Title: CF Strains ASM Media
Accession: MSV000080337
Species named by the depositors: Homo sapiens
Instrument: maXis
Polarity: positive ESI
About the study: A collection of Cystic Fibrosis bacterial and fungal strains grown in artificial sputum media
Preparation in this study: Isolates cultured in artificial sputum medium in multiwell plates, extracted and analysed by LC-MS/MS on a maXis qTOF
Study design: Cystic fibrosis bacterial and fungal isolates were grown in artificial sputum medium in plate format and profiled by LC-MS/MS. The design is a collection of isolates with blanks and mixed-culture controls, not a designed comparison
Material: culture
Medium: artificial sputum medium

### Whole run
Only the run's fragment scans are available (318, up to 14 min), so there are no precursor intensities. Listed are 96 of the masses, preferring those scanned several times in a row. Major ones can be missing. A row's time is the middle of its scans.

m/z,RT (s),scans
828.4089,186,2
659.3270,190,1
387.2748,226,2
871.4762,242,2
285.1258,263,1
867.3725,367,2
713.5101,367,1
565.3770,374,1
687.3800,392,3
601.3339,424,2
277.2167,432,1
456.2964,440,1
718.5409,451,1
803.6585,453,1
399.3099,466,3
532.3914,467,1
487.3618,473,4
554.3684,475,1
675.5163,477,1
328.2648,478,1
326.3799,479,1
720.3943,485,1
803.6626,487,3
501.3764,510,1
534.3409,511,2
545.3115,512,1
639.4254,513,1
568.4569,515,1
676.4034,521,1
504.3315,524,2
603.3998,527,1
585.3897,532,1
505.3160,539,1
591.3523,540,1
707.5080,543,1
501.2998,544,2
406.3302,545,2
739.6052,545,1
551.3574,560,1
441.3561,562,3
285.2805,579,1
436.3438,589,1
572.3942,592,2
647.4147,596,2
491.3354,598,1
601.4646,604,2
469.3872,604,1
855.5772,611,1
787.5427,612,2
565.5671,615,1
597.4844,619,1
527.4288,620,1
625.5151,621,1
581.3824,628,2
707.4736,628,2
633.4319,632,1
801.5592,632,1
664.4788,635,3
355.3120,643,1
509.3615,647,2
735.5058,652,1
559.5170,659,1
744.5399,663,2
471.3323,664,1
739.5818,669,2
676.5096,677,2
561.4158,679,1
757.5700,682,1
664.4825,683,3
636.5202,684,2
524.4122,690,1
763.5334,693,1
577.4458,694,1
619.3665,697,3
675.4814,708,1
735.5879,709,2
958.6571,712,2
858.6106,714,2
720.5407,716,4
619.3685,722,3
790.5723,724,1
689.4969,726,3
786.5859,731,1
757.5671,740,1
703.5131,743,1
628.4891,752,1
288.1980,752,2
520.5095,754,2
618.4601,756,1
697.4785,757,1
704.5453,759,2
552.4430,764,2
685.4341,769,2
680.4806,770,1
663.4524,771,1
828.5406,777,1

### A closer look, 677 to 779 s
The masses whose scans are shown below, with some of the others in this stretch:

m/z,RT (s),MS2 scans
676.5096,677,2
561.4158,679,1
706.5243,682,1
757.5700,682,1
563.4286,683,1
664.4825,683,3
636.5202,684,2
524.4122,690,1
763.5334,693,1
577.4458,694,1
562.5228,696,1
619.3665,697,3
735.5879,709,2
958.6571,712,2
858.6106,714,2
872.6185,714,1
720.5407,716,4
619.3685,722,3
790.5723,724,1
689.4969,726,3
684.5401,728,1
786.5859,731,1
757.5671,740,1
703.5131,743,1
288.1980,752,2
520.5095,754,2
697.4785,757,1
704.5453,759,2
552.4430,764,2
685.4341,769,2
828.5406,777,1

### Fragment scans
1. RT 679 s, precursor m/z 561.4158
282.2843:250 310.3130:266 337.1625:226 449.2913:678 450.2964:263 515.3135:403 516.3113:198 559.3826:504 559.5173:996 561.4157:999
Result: No confident formula. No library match.

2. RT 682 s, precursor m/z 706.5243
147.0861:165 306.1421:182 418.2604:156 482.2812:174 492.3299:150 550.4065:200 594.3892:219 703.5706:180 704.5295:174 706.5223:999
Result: Tentative composition C41H72NO8+. A better scan would help confirm this.

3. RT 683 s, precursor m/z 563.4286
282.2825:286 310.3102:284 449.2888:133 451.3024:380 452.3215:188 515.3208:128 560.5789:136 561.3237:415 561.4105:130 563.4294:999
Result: Tentative composition C29H59N2O8+. A better scan would help confirm this.

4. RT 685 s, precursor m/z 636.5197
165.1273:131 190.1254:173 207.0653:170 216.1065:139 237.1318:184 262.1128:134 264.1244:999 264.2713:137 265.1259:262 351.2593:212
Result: Tentative composition C38H70NO6+. Estimated probability 0.79.
Annotated peaks: 165.1273 C11H17O+; 207.0653 C11H11O4+; 237.1318 C10H21O6+; 264.1244 C14H18NO4+

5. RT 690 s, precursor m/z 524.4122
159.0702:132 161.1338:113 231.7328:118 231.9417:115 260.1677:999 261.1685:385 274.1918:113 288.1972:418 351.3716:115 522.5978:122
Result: Tentative composition C34H54NO3+. A better scan would help confirm this. Some main peaks are unassigned, so the spectrum may be mixed.

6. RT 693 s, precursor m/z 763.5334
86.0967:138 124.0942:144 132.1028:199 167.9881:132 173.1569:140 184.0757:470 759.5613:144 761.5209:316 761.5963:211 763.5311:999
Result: By mass alone: 132.1028 C6H14NO2+, 86.0967 C5H12N+. No confident formula. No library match.

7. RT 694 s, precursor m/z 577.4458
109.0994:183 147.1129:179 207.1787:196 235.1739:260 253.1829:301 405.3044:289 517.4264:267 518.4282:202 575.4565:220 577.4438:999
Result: Tentative composition C35H61O6+. A better scan would help confirm this. Some main peaks are unassigned, so the spectrum may be mixed.

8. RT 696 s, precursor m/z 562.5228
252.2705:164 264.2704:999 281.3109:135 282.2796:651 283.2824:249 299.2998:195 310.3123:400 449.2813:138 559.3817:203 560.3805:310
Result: Cer 18:1;O2/18:2, C36H67NO3, [M+H]+; ceramide by its class-specific fragments.
Annotated peaks: 252.2705 C17H34N+; 264.2704 C18H34N+; 282.2796 C18H36NO+; 310.3123 C20H40NO+

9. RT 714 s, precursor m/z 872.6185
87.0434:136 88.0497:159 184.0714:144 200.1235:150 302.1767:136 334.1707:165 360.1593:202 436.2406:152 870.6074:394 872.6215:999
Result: Tentative composition C51H87NO8P+. Estimated probability 0.58.
Annotated peaks: 87.0434 C4H7O2+; 302.1767 C18H24NO3+; 872.6215 precursor

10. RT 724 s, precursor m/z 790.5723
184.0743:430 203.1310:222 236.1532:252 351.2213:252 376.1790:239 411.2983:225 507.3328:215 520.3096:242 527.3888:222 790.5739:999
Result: Lipid: PC O-38:7 (C46H80NO7P, [M+H]+). Only the total of carbons and double bonds is known.

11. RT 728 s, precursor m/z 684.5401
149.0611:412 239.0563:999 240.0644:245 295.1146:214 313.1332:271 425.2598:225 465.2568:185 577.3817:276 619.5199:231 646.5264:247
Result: No confident formula. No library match.

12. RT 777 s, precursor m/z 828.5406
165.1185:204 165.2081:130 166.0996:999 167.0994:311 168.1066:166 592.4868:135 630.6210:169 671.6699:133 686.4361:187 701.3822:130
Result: Tentative composition C44H79NO11P+. Estimated probability 0.53.
Annotated peaks: 592.4868 C36H67NO3P+; 686.4361 C36H65NO9P+
Chance of each structure for C44H78NO11P [M+H]+: 0.15 CCCCCC=CCC1C(=CC2OC2CCCC(=O)OC(COC(=O)CCCCCCCCCCCCCCC)COP(=O)([O-])OCC[N+](C)(C)C)C(=O)CC1O; 0.04 CCC=CCC(O)C=CC1C2CC(OO2)C1CC=CCCCC(=O)OC(COC(=O)CCCCCCCCCCCCCCC)COP(=O)([O-])OCC[N+](C)(C)C; 0.81 something else

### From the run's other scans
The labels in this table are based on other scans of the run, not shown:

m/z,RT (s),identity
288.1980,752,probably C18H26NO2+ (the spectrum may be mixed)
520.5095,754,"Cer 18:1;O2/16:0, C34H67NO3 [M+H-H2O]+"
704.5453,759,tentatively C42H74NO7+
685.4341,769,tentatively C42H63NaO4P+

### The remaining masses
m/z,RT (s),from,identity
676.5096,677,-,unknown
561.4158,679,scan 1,unknown
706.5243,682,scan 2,tentatively C41H72NO8+
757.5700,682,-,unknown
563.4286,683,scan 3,tentatively C29H59N2O8+
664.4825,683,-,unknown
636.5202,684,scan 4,tentatively C38H70NO6+
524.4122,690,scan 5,tentatively C34H54NO3+ (the spectrum may be mixed)
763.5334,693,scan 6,unknown
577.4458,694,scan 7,tentatively C35H61O6+ (the spectrum may be mixed)
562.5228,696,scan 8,"Cer 18:1;O2/18:2, C36H67NO3 [M+H]+"
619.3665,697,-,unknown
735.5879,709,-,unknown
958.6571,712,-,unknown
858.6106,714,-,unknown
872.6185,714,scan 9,tentatively C51H87NO8P+
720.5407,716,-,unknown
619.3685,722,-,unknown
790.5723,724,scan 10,"PC O-38:7, C46H80NO7P [M+H]+"
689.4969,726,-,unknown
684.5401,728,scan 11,unknown
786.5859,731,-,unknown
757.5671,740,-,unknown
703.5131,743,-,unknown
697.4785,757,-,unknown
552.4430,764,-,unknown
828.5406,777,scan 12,tentatively C44H79NO11P+